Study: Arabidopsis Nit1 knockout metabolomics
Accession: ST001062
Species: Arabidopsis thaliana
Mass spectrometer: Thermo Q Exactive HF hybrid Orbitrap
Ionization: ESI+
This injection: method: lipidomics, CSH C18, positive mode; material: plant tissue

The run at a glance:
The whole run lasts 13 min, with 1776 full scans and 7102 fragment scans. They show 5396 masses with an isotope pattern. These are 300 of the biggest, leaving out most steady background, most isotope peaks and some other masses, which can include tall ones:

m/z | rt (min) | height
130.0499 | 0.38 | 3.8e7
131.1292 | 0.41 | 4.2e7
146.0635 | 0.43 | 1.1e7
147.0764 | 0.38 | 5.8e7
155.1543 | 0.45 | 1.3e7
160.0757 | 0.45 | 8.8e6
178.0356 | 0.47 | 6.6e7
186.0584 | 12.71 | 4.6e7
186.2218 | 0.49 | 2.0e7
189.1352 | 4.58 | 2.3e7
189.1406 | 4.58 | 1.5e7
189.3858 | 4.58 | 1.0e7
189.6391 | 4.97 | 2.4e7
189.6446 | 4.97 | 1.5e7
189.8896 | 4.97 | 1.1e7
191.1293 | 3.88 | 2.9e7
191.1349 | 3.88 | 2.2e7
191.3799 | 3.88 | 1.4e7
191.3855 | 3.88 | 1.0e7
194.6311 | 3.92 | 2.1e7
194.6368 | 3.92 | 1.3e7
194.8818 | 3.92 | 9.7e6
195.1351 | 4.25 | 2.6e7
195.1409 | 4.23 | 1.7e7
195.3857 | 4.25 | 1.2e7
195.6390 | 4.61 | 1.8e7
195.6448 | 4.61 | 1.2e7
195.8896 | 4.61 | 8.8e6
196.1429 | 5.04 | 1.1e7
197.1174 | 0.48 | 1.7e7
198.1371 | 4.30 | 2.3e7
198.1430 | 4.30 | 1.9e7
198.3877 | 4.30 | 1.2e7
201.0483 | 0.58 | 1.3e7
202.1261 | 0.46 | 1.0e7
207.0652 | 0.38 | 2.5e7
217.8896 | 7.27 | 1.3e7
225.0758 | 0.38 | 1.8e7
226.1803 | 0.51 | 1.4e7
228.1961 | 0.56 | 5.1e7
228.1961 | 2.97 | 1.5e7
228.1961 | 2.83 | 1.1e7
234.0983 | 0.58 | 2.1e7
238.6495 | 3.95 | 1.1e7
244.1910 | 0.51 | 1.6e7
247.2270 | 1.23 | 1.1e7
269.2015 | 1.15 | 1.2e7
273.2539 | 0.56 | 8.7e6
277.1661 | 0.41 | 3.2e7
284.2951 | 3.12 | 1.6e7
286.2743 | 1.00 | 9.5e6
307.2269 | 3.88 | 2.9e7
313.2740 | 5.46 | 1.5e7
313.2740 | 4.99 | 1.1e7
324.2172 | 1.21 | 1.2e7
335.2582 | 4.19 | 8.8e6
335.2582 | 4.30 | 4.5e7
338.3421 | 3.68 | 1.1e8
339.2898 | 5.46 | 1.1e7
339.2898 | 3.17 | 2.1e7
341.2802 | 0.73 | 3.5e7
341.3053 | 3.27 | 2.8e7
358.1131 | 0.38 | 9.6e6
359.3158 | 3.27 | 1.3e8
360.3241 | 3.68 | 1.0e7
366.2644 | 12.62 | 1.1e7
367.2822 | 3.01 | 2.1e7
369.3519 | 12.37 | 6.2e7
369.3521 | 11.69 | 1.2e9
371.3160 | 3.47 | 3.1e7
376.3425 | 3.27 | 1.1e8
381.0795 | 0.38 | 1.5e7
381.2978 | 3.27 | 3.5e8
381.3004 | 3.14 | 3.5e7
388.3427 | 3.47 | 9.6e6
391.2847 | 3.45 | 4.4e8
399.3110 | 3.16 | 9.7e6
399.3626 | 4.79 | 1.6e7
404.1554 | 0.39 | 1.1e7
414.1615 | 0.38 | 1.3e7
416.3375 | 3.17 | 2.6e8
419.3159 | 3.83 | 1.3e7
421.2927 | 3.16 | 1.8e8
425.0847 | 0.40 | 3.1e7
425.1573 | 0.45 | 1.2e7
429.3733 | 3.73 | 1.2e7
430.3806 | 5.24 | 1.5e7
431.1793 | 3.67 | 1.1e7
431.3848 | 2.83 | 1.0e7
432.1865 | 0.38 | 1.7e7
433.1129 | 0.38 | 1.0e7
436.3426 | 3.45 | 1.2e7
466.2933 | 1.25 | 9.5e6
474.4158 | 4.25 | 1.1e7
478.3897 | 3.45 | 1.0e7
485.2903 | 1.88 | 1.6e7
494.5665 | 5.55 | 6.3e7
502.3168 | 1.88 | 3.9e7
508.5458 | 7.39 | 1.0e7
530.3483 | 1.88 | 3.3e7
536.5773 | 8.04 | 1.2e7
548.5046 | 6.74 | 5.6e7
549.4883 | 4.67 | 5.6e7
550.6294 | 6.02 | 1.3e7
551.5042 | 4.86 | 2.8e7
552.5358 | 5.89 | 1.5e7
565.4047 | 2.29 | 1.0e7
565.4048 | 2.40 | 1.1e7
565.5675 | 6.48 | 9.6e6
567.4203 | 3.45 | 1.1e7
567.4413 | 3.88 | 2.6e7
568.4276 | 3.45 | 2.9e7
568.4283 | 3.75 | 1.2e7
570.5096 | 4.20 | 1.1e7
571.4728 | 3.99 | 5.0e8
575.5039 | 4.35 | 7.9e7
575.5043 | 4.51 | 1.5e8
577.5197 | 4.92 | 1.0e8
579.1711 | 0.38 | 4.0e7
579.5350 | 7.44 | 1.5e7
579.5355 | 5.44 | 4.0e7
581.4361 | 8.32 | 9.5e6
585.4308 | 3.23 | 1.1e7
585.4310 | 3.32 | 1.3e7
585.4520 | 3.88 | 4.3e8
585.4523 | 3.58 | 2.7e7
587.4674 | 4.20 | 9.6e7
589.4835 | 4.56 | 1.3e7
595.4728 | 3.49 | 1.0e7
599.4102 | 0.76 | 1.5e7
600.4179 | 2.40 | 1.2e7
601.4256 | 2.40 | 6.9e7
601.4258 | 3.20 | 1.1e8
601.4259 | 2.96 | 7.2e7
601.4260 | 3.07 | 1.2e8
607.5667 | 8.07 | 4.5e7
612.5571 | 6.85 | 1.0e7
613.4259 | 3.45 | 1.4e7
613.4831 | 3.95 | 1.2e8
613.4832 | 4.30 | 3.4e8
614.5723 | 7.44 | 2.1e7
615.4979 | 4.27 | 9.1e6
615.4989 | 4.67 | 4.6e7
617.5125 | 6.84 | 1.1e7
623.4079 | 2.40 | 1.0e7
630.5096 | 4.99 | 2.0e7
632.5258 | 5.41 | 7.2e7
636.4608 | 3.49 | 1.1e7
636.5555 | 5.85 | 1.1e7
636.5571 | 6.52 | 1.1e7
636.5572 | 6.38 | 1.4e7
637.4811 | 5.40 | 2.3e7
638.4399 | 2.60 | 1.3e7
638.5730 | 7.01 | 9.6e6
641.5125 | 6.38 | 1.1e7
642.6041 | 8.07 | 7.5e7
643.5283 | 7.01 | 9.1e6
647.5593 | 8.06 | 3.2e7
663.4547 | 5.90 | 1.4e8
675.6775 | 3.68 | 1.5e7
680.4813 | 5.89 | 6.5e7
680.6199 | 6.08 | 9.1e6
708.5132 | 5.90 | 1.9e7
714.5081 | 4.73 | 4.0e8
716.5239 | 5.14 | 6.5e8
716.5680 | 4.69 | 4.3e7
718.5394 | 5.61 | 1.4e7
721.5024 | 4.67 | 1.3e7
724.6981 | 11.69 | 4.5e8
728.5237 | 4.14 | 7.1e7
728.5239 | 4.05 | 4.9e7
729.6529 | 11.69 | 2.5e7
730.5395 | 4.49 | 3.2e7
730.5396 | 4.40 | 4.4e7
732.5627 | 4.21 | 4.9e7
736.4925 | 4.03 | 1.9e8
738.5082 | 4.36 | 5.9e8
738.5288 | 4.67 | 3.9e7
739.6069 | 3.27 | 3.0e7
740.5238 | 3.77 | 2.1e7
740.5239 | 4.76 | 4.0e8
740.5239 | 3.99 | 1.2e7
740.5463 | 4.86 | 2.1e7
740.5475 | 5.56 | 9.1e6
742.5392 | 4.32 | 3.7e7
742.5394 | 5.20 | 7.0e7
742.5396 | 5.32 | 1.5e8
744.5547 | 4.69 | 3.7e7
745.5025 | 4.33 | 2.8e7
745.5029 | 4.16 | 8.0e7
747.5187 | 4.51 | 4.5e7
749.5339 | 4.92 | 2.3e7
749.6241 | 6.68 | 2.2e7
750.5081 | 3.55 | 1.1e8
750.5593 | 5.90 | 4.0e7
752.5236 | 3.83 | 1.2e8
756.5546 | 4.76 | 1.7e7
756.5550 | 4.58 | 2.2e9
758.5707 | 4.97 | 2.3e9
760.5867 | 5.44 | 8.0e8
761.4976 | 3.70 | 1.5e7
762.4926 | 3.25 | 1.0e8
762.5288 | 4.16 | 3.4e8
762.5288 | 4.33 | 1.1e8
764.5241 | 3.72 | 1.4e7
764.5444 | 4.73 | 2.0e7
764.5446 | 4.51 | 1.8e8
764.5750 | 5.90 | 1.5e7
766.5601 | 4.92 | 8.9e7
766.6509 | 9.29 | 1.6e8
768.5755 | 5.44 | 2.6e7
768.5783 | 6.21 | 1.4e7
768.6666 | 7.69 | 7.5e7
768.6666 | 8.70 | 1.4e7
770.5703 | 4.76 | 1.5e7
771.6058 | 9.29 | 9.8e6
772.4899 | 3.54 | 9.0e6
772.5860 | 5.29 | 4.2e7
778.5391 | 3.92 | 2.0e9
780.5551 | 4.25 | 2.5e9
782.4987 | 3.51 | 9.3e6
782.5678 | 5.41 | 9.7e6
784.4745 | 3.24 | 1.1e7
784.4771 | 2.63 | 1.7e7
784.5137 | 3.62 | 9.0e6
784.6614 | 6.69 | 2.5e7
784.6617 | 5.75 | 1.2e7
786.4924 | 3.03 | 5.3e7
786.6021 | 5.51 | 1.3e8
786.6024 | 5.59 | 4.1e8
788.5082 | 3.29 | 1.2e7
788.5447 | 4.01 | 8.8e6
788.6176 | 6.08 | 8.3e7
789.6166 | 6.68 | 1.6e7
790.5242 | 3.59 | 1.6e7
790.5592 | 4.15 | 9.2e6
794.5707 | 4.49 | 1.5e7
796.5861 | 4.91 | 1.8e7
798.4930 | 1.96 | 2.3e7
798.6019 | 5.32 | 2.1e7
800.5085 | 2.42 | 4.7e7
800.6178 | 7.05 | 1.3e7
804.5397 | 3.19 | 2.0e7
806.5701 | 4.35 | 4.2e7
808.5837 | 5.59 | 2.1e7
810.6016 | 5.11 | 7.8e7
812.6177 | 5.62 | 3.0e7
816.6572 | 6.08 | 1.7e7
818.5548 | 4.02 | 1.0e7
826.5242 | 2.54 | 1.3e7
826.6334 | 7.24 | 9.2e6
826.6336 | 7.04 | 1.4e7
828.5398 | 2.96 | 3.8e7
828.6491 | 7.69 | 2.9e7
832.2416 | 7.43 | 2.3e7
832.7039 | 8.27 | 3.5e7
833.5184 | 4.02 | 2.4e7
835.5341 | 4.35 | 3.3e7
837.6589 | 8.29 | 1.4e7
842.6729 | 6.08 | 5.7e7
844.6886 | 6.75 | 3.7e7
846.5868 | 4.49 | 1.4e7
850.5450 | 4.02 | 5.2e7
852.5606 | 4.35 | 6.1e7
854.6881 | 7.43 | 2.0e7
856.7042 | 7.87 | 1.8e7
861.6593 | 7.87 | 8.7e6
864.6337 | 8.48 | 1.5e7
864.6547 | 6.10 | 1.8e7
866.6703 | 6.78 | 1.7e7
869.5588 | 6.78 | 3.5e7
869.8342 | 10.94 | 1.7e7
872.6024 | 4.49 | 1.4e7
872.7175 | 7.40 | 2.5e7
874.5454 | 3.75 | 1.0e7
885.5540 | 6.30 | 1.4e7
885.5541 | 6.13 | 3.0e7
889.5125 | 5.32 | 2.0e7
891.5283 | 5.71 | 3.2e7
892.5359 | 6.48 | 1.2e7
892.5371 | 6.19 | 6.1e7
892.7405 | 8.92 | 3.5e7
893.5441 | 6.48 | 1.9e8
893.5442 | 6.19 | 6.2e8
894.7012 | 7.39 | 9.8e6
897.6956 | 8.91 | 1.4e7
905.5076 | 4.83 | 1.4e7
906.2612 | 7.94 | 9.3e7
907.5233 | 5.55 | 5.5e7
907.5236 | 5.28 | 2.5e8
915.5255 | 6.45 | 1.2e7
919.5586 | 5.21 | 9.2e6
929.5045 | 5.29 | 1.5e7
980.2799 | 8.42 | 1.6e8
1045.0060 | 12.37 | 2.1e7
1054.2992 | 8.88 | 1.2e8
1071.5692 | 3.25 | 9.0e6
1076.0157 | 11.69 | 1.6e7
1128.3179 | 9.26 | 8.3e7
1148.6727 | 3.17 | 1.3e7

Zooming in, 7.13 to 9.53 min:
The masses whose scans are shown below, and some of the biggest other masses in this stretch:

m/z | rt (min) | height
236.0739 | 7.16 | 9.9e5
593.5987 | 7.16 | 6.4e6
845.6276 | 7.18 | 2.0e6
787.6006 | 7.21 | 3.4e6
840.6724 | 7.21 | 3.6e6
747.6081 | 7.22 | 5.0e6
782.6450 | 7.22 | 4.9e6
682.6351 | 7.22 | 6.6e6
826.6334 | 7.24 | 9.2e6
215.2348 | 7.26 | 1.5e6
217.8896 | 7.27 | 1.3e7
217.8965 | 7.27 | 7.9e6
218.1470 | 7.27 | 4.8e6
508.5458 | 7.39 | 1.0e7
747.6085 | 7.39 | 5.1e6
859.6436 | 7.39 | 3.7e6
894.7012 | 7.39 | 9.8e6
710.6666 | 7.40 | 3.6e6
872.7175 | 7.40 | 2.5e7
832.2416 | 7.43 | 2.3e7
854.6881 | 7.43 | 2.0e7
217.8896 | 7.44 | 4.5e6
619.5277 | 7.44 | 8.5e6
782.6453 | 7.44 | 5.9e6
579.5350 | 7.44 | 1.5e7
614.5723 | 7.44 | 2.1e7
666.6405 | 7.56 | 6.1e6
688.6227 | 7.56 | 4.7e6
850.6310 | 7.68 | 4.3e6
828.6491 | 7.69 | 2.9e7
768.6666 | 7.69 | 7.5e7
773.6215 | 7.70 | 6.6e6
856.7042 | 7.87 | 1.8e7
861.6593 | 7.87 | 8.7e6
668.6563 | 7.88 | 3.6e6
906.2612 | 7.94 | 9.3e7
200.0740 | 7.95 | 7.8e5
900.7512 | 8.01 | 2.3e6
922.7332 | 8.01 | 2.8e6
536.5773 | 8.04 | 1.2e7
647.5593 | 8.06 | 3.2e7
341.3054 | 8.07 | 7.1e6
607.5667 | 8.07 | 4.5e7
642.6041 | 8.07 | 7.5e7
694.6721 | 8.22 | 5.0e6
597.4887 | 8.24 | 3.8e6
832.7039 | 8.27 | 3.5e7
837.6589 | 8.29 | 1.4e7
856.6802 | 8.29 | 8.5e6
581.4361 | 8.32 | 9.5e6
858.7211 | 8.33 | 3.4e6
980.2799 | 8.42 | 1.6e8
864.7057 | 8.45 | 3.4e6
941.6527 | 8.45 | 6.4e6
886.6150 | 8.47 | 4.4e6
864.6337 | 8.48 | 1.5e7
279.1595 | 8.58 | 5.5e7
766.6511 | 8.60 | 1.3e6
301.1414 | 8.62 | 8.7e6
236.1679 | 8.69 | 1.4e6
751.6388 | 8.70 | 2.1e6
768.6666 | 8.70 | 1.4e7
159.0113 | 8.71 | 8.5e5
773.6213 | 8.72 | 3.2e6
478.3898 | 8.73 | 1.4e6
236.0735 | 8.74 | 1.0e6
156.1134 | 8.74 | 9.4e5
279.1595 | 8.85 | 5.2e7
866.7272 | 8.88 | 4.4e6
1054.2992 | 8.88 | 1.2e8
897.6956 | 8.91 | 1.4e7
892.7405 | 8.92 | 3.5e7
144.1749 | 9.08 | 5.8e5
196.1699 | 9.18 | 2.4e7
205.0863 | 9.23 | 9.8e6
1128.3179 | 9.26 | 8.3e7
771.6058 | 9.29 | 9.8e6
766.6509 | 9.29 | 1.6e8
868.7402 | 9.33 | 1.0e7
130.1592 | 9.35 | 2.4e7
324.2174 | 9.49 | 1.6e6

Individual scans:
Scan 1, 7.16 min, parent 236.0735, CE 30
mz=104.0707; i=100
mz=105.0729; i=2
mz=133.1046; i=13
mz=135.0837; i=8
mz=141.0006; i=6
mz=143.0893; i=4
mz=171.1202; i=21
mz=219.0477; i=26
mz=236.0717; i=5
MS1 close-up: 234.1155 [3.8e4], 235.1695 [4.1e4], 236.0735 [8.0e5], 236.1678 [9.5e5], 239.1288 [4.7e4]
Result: By mass alone: 104.0707 C4H10NO2+. The spectrum may be mixed.

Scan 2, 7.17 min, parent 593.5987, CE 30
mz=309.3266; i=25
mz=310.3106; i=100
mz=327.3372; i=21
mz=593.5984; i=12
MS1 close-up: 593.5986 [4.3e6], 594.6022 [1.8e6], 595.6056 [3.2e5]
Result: [M+H]+ of C38H76N2O2; probably CCCCCCCCCCCCCCCCCC(=O)NCCNC(=O)CCCCCCCCCCCCCCCCC or a near isomer. Class: Fatty Acyls.
Annotated peaks: m/z 309.3266 C20H41N2+; m/z 310.3106 C20H40NO+; m/z 327.3372 C20H43N2O+; m/z 593.5984 C38H77N2O2+ (precursor)

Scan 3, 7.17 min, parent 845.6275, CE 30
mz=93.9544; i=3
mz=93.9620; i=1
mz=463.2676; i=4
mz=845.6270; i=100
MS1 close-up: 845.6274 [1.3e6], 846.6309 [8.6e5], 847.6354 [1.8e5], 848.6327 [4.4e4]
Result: [M+Na]+ of C52H86O7; probably CCC=CCC=CCC=CCCCCCCCC(=O)OCC1OC(OC2CCC3(C)C(=CCC4C3CCC3(C)C(C(C)CCC(C)C(C)C)CCC43)C2)C(O)C(O)C1O or a near isomer.

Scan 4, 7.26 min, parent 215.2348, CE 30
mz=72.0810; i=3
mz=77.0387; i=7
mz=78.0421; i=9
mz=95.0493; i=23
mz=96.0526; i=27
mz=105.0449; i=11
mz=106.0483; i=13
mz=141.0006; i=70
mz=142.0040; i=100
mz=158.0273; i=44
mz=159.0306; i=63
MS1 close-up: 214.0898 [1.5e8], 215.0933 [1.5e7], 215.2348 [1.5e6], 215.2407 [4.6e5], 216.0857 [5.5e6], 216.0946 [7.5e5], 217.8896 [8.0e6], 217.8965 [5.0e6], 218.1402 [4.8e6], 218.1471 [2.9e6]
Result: No confident match or formula. The spectrum may be mixed.

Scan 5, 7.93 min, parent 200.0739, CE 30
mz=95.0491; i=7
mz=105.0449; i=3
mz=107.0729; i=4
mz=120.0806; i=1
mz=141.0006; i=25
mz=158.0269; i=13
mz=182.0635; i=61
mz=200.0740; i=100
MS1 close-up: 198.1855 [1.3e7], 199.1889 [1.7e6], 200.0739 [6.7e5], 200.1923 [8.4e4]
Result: Best ion formula, uncertain: C9H14NO2S+.
Annotated peaks: m/z 95.0491 C6H7O+; m/z 141.0006 C6H5O2S+ loss of C3H9N; m/z 158.0269 C6H8NO2S+ loss of C3H6; m/z 182.0635 C9H12NOS+ loss of H2O; m/z 200.0740 C9H14NO2S+ (precursor)

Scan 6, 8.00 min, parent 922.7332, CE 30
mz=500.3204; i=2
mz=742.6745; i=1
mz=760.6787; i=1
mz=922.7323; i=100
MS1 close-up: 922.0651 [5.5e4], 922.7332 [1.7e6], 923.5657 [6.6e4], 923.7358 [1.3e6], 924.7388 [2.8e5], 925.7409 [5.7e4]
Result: Ion C52H101NNaO10+, likely [M+Na]+ of C52H101NO10; structure open. Class: Sphingolipids.
Annotated peaks: m/z 500.3204 C24H47NNaO8+; m/z 760.6787 C46H91NNaO5+; m/z 922.7323 C52H101NNaO10+ (precursor)

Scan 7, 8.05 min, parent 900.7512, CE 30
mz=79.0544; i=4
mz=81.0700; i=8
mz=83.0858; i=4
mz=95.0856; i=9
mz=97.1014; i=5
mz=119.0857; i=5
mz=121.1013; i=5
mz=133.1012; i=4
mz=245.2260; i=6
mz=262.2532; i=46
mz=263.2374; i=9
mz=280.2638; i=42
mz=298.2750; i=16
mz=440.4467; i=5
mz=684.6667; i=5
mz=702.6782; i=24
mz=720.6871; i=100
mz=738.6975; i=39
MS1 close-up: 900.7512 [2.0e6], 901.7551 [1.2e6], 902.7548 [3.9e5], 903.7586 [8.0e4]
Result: Elutes with scan 6, and together they fit one molecule, C52H101NO10, as [M+Na]+ there and [M+H]+ here. Tentatively the lipid HexCer 46:1;O4 (C52H101NO10, [M+H]+).
Annotated peaks: m/z 79.0544 C6H7+; m/z 81.0700 C6H9+; m/z 83.0858 C6H11+; m/z 95.0856 C7H11+; m/z 97.1014 C7H13+; m/z 119.0857 C9H11+; m/z 121.1013 C9H13+; m/z 133.1012 C10H13+; m/z 245.2260 C18H29+; m/z 262.2532 C18H32N+; m/z 263.2374 C18H31O+; m/z 280.2638 C18H34NO+; m/z 298.2750 C18H36NO2+; m/z 440.4467 C28H58NO2+; m/z 702.6782 C46H88NO3+; m/z 720.6871 C46H90NO4+; m/z 738.6975 C46H92NO5+

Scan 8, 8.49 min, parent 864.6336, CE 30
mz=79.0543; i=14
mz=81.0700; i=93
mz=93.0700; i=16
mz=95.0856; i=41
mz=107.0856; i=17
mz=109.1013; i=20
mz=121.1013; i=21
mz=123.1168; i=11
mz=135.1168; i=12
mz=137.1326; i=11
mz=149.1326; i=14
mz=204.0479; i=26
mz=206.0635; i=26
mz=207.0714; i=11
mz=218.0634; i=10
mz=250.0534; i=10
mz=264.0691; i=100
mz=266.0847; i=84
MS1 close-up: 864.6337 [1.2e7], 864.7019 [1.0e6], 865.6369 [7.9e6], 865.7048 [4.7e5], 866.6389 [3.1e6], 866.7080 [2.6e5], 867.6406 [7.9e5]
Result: By mass alone: 149.1326 C11H17+, 137.1326 C10H17+, 135.1168 C10H15+, 123.1168 C9H15+, 121.1013 C9H13+, 109.1013 C8H13+, 107.0856 C8H11+, 95.0856 C7H11+, 93.0700 C7H9+, 81.0700 C6H9+, 79.0543 C6H7+.

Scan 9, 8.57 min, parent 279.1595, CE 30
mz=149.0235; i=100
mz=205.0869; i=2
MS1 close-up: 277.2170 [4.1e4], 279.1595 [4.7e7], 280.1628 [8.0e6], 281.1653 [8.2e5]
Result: [M+H]+ of C16H22O4; a weak lead is Dibutyl phthalate, CCCCOC(=O)c1ccccc1C(=O)OCCCC or something close to it.
Candidates for C16H22O4 [M+H]+, with the chance of each: Dibutyl phthalate, CCCCOC(=O)c1ccccc1C(=O)OCCCC: 0.47; Diisobutyl phthalate, CC(C)COC(=O)c1ccccc1C(=O)OCC(C)C: 0.06; Octyl hydrogen phthalate, CCCCCCCCOC(=O)c1ccccc1C(=O)O: 0.05; not listed: 0.42
Annotated peaks: m/z 149.0235 C8H5O3+

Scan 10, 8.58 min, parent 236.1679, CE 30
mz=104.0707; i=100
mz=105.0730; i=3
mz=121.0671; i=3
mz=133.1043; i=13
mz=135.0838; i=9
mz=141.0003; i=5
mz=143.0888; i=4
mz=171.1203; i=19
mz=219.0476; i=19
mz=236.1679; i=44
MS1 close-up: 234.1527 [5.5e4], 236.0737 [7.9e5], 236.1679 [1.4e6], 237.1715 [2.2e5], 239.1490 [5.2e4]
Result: Ranked ion formulas (unconfirmed): C11H26NO2S+ 0.63. Under C11H26NO2S+: assigned product ions: 171.1203 C10H19S+, 135.0838 C6H15OS+, 133.1043 C7H17S+, 104.0707 C4H10NO2+.

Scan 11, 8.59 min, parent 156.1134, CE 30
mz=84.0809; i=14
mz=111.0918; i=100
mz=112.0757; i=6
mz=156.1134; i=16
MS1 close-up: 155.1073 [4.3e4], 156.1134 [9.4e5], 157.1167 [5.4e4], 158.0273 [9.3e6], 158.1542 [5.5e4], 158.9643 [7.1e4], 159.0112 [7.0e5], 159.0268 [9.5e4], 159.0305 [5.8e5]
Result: Ion C7H14N3O+, likely [M+H]+ of C7H13N3O; structure open. Class: Carboxylic acids and derivatives.
Annotated peaks: m/z 84.0809 C5H10N+ loss of C2H4N2O; m/z 111.0918 C6H11N2+ loss of CH3NO; m/z 112.0757 C6H10NO+ loss of CH4N2; m/z 156.1134 C7H14N3O+ (precursor)

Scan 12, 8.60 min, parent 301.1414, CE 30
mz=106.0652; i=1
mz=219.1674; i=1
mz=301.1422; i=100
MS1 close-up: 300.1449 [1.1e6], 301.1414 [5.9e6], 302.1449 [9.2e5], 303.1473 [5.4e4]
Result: Best ion formula, uncertain: C16H22NaO4+. This scan alone may not settle the call.

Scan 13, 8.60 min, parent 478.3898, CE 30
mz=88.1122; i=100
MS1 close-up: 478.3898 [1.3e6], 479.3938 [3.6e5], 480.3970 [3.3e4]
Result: Best ion formula, uncertain: C29H52NO4+. Class: Steroids and steroid derivatives.
Annotated peaks: m/z 88.1122 C5H14N+

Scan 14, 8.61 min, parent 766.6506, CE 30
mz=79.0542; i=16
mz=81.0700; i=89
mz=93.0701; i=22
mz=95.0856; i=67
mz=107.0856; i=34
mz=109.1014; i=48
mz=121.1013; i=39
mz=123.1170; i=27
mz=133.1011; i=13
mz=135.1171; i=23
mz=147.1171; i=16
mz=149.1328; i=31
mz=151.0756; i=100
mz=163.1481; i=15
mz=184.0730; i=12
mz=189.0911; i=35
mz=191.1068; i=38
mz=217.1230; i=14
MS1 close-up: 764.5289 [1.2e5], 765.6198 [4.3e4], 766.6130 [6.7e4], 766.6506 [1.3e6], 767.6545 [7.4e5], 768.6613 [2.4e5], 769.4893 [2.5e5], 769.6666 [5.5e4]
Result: [M+NH4]+ of C53H80O2; best candidate, uncertain: Plastoquinone, CC(C)=CCCC(C)=CCCC(C)=CCCC(C)=CCCC(C)=CCCC(C)=CCCC(C)=CCCC(C)=CCCC(C)=CCC1=CC(=O)C(C)=C(C)C1=O. Class: Prenol lipids.
Candidates for C53H80O2 [M+NH4]+, with the chance of each: Plastoquinone, CC(C)=CCCC(C)=CCCC(C)=CCCC(C)=CCCC(C)=CCCC(C)=CCCC(C)=CCCC(C)=CCCC(C)=CCC1=CC(=O)C(C)=C(C)C1=O: 0.67; not listed: 0.33
Annotated peaks: m/z 79.0542 C6H7+; m/z 81.0700 C6H9+; m/z 93.0701 C7H9+; m/z 95.0856 C7H11+; m/z 107.0856 C8H11+; m/z 109.1014 C8H13+; m/z 121.1013 C9H13+; m/z 123.1170 C9H15+; m/z 133.1011 C10H13+; m/z 135.1171 C10H15+; m/z 147.1171 C11H15+; m/z 149.1328 C11H17+; m/z 151.0756 C9H11O2+; m/z 163.1481 C12H19+; m/z 189.0911 C12H13O2+; m/z 191.1068 C12H15O2+; m/z 217.1230 C14H17O2+

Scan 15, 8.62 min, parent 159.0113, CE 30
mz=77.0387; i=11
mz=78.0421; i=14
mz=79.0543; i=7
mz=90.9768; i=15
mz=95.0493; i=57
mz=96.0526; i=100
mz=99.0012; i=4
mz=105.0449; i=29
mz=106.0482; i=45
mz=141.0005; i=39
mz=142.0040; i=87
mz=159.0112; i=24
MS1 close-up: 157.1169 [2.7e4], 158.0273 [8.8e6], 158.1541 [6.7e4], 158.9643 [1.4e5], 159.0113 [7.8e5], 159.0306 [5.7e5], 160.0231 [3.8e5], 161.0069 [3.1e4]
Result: Composition C6H7O3S+; not identified further. Much of the strong signal is not assigned to this ion.

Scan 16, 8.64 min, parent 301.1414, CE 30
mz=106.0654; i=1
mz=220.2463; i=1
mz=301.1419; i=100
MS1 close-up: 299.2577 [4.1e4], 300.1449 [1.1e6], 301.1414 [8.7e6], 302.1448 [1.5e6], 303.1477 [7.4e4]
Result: Best ion formula, uncertain: C16H22NaO4+. This scan alone may not settle the call.

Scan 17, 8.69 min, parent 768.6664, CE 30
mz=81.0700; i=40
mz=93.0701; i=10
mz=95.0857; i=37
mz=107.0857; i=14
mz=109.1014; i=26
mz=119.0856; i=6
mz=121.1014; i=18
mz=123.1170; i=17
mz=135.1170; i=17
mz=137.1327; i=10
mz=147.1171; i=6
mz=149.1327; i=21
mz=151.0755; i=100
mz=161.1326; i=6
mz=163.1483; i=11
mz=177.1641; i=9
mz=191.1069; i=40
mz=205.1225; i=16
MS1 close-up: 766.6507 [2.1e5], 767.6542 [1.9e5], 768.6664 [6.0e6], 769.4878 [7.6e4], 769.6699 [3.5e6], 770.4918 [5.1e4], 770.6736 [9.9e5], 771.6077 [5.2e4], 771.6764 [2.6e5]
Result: Ion C53H86NO2+, likely [M+NH4]+ of C53H82O2; structure open. Class: Prenol lipids.
Candidates for C53H82O2 [M+NH4]+, with the chance of each: plastochromanol 8, CC(C)=CCCC(C)=CCCC(C)=CCCC(C)=CCCC(C)=CCCC(C)=CCCC(C)=CCCC(C)=CCCC1(C)CCc2cc(O)c(C)c(C)c2O1: 0.25; plastoquinol-9, CC(C)=CCCC(C)=CCCC(C)=CCCC(C)=CCCC(C)=CCCC(C)=CCCC(C)=CCCC(C)=CCCC(C)=CCc1cc(O)c(C)c(C)c1O: 0.22; not listed: 0.53
Annotated peaks: m/z 81.0700 C6H9+; m/z 93.0701 C7H9+; m/z 95.0857 C7H11+; m/z 107.0857 C8H11+; m/z 109.1014 C8H13+; m/z 119.0856 C9H11+; m/z 121.1014 C9H13+; m/z 123.1170 C9H15+; m/z 135.1170 C10H15+; m/z 137.1327 C10H17+; m/z 147.1171 C11H15+; m/z 149.1327 C11H17+; m/z 151.0755 C9H11O2+; m/z 161.1326 C12H17+; m/z 163.1483 C12H19+; m/z 177.1641 C13H21+; m/z 191.1069 C12H15O2+; m/z 205.1225 C13H17O2+

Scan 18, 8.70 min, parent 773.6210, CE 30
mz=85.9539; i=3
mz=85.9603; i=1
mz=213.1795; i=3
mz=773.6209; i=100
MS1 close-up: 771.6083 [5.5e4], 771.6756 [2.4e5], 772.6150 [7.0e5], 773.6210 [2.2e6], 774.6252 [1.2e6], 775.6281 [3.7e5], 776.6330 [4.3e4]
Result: Appears at about the same time as scan 17, and the two masses fit one molecule, C53H82O2, as [M+NH4]+ there and [M+Na]+ here. The ion is then C53H82NaO2+.

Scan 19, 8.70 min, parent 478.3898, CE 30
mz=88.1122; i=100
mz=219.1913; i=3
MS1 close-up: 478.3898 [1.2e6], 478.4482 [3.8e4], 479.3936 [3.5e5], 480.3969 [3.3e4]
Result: Best ion formula, uncertain: C29H52NO4+. Class: Steroids and steroid derivatives.
Annotated peaks: m/z 88.1122 C5H14N+

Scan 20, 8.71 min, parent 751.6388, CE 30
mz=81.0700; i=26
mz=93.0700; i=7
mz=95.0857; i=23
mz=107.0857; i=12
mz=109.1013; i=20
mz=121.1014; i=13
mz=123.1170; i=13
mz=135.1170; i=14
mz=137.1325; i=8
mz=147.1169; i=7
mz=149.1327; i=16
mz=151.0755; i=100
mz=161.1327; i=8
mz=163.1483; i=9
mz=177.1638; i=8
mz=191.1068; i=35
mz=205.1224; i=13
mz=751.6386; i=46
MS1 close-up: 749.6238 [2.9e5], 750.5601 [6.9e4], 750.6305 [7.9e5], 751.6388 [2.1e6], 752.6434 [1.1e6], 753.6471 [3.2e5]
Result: Elutes with scan 17, and the two masses fit one molecule, C53H82O2, as [M+NH4]+ there and [M+H]+ here. So this ion is probably C53H83O2+.
Candidates for C53H82O2 [M+H]+, with the chance of each: plastochromanol 8, CC(C)=CCCC(C)=CCCC(C)=CCCC(C)=CCCC(C)=CCCC(C)=CCCC(C)=CCCC(C)=CCCC1(C)CCc2cc(O)c(C)c(C)c2O1: 0.08; plastoquinol-9, CC(C)=CCCC(C)=CCCC(C)=CCCC(C)=CCCC(C)=CCCC(C)=CCCC(C)=CCCC(C)=CCCC(C)=CCc1cc(O)c(C)c(C)c1O: 0.08; not listed: 0.84
Annotated peaks: m/z 81.0700 C6H9+; m/z 93.0700 C7H9+; m/z 95.0857 C7H11+; m/z 107.0857 C8H11+; m/z 109.1013 C8H13+; m/z 121.1014 C9H13+; m/z 123.1170 C9H15+; m/z 135.1170 C10H15+; m/z 137.1325 C10H17+; m/z 147.1169 C11H15+; m/z 149.1327 C11H17+; m/z 151.0755 C9H11O2+; m/z 161.1327 C12H17+; m/z 163.1483 C12H19+; m/z 177.1638 C13H21+; m/z 191.1068 C12H15O2+; m/z 205.1224 C13H17O2+; m/z 751.6386 C53H83O2+ (precursor)

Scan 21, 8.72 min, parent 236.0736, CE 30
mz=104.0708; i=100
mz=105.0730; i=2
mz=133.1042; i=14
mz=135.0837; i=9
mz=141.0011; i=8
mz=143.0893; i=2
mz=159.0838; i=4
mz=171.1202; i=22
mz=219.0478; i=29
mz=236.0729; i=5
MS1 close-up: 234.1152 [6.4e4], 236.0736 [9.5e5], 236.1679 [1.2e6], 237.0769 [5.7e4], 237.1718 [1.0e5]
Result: By mass alone: 104.0708 C4H10NO2+. The spectrum may be mixed.

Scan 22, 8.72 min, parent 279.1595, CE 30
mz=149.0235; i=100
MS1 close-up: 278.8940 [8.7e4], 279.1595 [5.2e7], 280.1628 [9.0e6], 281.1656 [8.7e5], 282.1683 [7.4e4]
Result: [M+H]+ of C16H22O4; a weak lead is Dibutyl phthalate, CCCCOC(=O)c1ccccc1C(=O)OCCCC or something close to it. Class: Benzene and substituted derivatives.
Candidates for C16H22O4 [M+H]+, with the chance of each: Dibutyl phthalate, CCCCOC(=O)c1ccccc1C(=O)OCCCC: 0.47; Diisobutyl phthalate, CC(C)COC(=O)c1ccccc1C(=O)OCC(C)C: 0.07; Octyl hydrogen phthalate, CCCCCCCCOC(=O)c1ccccc1C(=O)O: 0.05; MEHP, CCCCC(CC)COC(=O)c1ccccc1C(=O)O: 0.04; not listed: 0.37
Annotated peaks: m/z 149.0235 C8H5O3+

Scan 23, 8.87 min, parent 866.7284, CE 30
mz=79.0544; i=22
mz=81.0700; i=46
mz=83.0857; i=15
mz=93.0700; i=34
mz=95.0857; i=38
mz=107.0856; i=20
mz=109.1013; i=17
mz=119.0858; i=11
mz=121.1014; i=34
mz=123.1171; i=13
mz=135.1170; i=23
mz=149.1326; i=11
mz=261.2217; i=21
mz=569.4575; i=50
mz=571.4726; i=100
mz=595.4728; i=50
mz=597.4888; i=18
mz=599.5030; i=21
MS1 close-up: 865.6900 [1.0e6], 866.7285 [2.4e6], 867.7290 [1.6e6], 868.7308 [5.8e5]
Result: Ion C55H96NO6+, likely [M+NH4]+ of C55H92O6; structure open. Class: Glycerolipids.
Annotated peaks: m/z 79.0544 C6H7+; m/z 81.0700 C6H9+; m/z 83.0857 C6H11+; m/z 93.0700 C7H9+; m/z 95.0857 C7H11+; m/z 107.0856 C8H11+; m/z 109.1013 C8H13+; m/z 119.0858 C9H11+; m/z 121.1014 C9H13+; m/z 123.1171 C9H15+; m/z 135.1170 C10H15+; m/z 149.1326 C11H17+; m/z 261.2217 C18H29O+; m/z 569.4575 C37H61O4+; m/z 571.4726 C37H63O4+; m/z 595.4728 C39H63O4+; m/z 597.4888 C39H65O4+; m/z 599.5030 C39H67O4+

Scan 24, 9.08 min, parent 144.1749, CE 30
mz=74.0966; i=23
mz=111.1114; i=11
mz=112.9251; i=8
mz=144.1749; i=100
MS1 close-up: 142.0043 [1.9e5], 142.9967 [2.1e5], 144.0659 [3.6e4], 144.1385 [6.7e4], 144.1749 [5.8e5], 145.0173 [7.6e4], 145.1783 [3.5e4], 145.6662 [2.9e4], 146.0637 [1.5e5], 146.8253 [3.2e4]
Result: Ion C9H22N+, likely [M+H]+ of C9H21N; structure open. Class: Organonitrogen compounds.
Candidates for C9H21N [M+H]+, with the chance of each: Tripropylamine, CCCN(CCC)CCC: 0.26; not listed: 0.74
Annotated peaks: m/z 74.0966 C4H12N+ loss of C5H10; m/z 144.1749 C9H22N+ (precursor)

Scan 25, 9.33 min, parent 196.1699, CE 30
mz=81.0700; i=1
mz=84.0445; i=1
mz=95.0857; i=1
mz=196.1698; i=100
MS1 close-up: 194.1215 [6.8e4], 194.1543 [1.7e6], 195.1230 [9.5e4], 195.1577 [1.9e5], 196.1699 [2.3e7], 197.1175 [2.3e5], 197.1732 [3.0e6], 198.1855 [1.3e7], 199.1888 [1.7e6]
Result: Composition C12H22NO+; not identified further.
Annotated peaks: m/z 81.0700 C6H9+; m/z 84.0445 C4H6NO+; m/z 95.0857 C7H11+; m/z 196.1698 C12H22NO+ (precursor)

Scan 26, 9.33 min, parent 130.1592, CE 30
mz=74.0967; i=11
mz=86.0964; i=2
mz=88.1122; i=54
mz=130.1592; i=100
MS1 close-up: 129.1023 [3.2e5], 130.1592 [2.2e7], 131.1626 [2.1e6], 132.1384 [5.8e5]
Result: Composition C8H20N+; not identified further. Class: Organonitrogen compounds.
Annotated peaks: m/z 74.0967 C4H12N+ loss of C4H8; m/z 88.1122 C5H14N+ loss of C3H6; m/z 130.1592 C8H20N+ (precursor)

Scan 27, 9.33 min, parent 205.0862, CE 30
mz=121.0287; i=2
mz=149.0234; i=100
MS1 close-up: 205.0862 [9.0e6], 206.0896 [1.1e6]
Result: Composition C12H13O3+; not identified further.
Annotated peaks: m/z 149.0234 C8H5O3+ loss of C4H8

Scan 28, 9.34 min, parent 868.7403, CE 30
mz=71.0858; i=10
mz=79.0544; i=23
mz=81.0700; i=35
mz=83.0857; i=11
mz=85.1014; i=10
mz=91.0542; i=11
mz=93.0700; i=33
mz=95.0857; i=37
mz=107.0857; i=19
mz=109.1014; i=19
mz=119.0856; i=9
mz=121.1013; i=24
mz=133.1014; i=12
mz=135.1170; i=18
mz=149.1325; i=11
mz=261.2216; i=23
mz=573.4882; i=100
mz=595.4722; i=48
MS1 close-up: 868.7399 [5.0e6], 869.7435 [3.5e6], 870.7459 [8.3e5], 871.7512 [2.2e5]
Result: [M+NH4]+ of TG 52:6, C55H94O6 (rule-based lipid annotation). Only the total of carbons and double bonds is known.
Annotated peaks: m/z 71.0858 C5H11+; m/z 79.0544 C6H7+; m/z 81.0700 C6H9+; m/z 83.0857 C6H11+; m/z 85.1014 C6H13+; m/z 91.0542 C7H7+; m/z 93.0700 C7H9+; m/z 95.0857 C7H11+; m/z 107.0857 C8H11+; m/z 109.1014 C8H13+; m/z 119.0856 C9H11+; m/z 121.1013 C9H13+; m/z 133.1014 C10H13+; m/z 135.1170 C10H15+; m/z 149.1325 C11H17+; m/z 261.2216 C18H29O+; m/z 573.4882 C37H65O4+; m/z 595.4722 C39H63O4+

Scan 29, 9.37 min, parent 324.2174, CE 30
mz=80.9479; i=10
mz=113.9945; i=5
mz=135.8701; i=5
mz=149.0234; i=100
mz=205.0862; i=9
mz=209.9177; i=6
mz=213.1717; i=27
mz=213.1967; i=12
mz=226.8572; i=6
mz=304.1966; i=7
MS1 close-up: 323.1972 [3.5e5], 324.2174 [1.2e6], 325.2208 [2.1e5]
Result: Composition C18H30NO4+; not identified further. Class: Benzene and substituted derivatives.
Annotated peaks: m/z 149.0234 C8H5O3+

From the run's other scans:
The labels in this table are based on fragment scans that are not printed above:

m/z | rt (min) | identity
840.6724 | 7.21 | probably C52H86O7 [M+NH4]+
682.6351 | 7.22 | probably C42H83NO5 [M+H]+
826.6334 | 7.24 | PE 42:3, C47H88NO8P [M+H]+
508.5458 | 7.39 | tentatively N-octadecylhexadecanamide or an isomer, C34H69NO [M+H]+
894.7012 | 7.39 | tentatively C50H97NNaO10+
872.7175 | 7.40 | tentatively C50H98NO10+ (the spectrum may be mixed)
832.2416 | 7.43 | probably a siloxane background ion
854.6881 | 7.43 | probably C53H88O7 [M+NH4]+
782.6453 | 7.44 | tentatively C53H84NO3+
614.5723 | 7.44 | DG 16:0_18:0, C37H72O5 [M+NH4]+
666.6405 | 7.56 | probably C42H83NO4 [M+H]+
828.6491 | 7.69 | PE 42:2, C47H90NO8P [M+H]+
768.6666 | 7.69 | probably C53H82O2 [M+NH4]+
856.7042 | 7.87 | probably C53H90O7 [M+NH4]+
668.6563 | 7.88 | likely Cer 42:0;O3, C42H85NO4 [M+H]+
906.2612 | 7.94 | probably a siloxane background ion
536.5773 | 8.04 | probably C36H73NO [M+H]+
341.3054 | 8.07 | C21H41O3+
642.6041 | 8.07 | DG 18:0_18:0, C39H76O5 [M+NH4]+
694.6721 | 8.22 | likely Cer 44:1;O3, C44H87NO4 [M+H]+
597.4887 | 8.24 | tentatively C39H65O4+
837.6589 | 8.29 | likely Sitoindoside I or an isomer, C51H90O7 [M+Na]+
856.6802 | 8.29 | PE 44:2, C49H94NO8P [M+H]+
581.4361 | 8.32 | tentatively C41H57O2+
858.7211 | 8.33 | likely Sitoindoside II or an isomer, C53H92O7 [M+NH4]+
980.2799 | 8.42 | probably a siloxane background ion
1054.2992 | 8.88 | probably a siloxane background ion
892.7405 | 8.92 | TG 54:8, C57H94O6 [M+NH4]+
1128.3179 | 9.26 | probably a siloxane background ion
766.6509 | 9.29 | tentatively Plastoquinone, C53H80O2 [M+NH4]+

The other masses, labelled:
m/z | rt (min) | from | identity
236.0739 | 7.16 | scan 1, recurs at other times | unassigned (perhaps background, or a peak's tail)
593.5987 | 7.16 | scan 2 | likely CCCCCCCCCCCCCCCCCC(=O)NCCNC(=O)CCCCCCCCCCCCCCCCC or an isomer, C38H76N2O2 [M+H]+, usually a lab contaminant
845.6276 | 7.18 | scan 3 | likely CCC=CCC=CCC=CCCCCCCCC(=O)OCC1OC(OC2CCC3(C)C(=CCC4C3CCC3(C)C(C(C)CCC(C)C(C)C)CCC43)C2)C(O)C(O)C1O or an isomer, C52H86O7 [M+Na]+
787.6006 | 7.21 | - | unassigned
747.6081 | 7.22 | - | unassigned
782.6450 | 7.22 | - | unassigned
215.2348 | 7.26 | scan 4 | unassigned
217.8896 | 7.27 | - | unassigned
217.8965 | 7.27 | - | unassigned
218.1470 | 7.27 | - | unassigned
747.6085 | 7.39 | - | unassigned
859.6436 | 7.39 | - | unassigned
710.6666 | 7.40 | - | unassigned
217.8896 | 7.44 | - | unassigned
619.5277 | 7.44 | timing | probably [M+Na]+ of the molecule that gives 614.5723 (DG 16:0_18:0)
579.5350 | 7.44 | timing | probably [M+H-H2O]+ of the molecule that gives 614.5723 (DG 16:0_18:0)
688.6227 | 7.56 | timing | probably [M+Na]+ of the molecule that gives 666.6405 (C42H83NO4)
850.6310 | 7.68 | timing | probably [M+Na]+ of the molecule that gives 828.6491 (PE 42:2)
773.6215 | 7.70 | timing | probably [M+Na]+ of the molecule that gives 768.6666 (C53H82O2)
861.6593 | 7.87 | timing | probably [M+Na]+ of the molecule that gives 856.7042 (C53H90O7)
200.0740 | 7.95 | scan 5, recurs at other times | tentatively C9H14NO2S+ (perhaps background, or a peak's tail)
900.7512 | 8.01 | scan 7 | tentatively HexCer 46:1;O4, C52H101NO10 [M+H]+
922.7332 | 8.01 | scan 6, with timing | probably [M+Na]+ of the molecule that gives 900.7512 (tentatively HexCer 46:1;O4)
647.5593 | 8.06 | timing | probably [M+Na]+ of the molecule that gives 642.6041 (DG 18:0_18:0)
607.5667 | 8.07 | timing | probably [M+H-H2O]+ of the molecule that gives 642.6041 (DG 18:0_18:0)
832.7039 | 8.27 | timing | probably [M+NH4]+ of the molecule that gives 837.6589 (likely Sitoindoside I or an isomer)
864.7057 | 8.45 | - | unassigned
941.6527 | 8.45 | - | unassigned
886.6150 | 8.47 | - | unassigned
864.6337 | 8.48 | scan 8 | unassigned
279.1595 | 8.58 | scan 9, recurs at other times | tentatively Dibutyl phthalate or an isomer, C16H22O4 [M+H]+, usually a lab contaminant (perhaps background, or a peak's tail)
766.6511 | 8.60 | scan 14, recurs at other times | tentatively Plastoquinone, C53H80O2 [M+NH4]+ (perhaps background, or a peak's tail)
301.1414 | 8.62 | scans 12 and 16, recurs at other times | tentatively C16H22NaO4+ (perhaps background, or a peak's tail)
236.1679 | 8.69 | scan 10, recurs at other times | unassigned (perhaps background, or a peak's tail)
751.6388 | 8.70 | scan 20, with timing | probably [M+H]+ of the molecule that gives 768.6666 (C53H82O2)
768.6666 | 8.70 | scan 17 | probably C53H82O2 [M+NH4]+
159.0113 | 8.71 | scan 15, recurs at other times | probably C6H7O3S+ (the spectrum may be mixed) (perhaps background, or a peak's tail)
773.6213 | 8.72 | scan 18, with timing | probably [M+Na]+ of the molecule that gives 768.6666 (C53H82O2)
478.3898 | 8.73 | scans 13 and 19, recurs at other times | tentatively C29H52NO4+ (perhaps background, or a peak's tail)
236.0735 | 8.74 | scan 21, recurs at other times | unassigned (perhaps background, or a peak's tail)
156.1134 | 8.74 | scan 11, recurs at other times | probably C7H13N3O [M+H]+ (perhaps background, or a peak's tail)
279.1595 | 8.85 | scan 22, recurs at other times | tentatively Dibutyl phthalate or an isomer, C16H22O4 [M+H]+, usually a lab contaminant (perhaps background, or a peak's tail)
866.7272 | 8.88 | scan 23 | probably C55H92O6 [M+NH4]+
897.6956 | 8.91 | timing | probably [M+Na]+ of the molecule that gives 892.7405 (TG 54:8)
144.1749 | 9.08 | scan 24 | probably C9H21N [M+H]+
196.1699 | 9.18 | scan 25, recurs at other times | C12H22NO+ (perhaps background, or a peak's tail)
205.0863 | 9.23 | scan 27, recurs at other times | C12H13O3+ (perhaps background, or a peak's tail)
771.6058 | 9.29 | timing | probably [M+Na]+ of the molecule that gives 766.6509 (tentatively Plastoquinone)
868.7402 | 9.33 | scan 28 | TG 52:6, C55H94O6 [M+NH4]+
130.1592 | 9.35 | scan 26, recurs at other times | C8H20N+ (perhaps background, or a peak's tail)
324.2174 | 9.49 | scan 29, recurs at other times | C18H30NO4+ (perhaps background, or a peak's tail)

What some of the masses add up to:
- At 7.44 min, 3 masses probably come from one molecule, DG 16:0_18:0 (C37H72O5): 614.5723 [M+NH4]+, 619.5277 [M+Na]+ and 579.5350 [M+H-H2O]+.
- At 7.56 min, 2 masses probably come from one molecule, C42H83NO4: 666.6405 [M+H]+ and 688.6227 [M+Na]+.
- At 7.69 min, 2 masses probably come from one molecule, PE 42:2 (C47H90NO8P): 828.6491 [M+H]+ and 850.6310 [M+Na]+.
- At 7.69 min, 2 masses probably come from one molecule, C53H82O2: 768.6666 [M+NH4]+ and 773.6215 [M+Na]+.
- At 7.87 min, 2 masses probably come from one molecule, C53H90O7: 856.7042 [M+NH4]+ and 861.6593 [M+Na]+.
- At 8.01 min, 2 masses probably come from one molecule, tentatively HexCer 46:1;O4 (C52H101NO10): 900.7512 [M+H]+ and 922.7332 [M+Na]+.
- At 8.07 min, 3 masses probably come from one molecule, DG 18:0_18:0 (C39H76O5): 642.6041 [M+NH4]+, 647.5593 [M+Na]+ and 607.5667 [M+H-H2O]+.
- At 8.29 min, 2 masses probably come from one molecule, likely Sitoindoside I or an isomer (C51H90O7): 837.6589 [M+Na]+ and 832.7039 [M+NH4]+.
- At 8.70 min, 3 masses probably come from one molecule, C53H82O2: 768.6666 [M+NH4]+, 751.6388 [M+H]+ and 773.6213 [M+Na]+.
- At 8.92 min, 2 masses probably come from one molecule, TG 54:8 (C57H94O6): 892.7405 [M+NH4]+ and 897.6956 [M+Na]+.
- At 9.29 min, 2 masses probably come from one molecule, tentatively Plastoquinone (C53H80O2): 766.6509 [M+NH4]+ and 771.6058 [M+Na]+.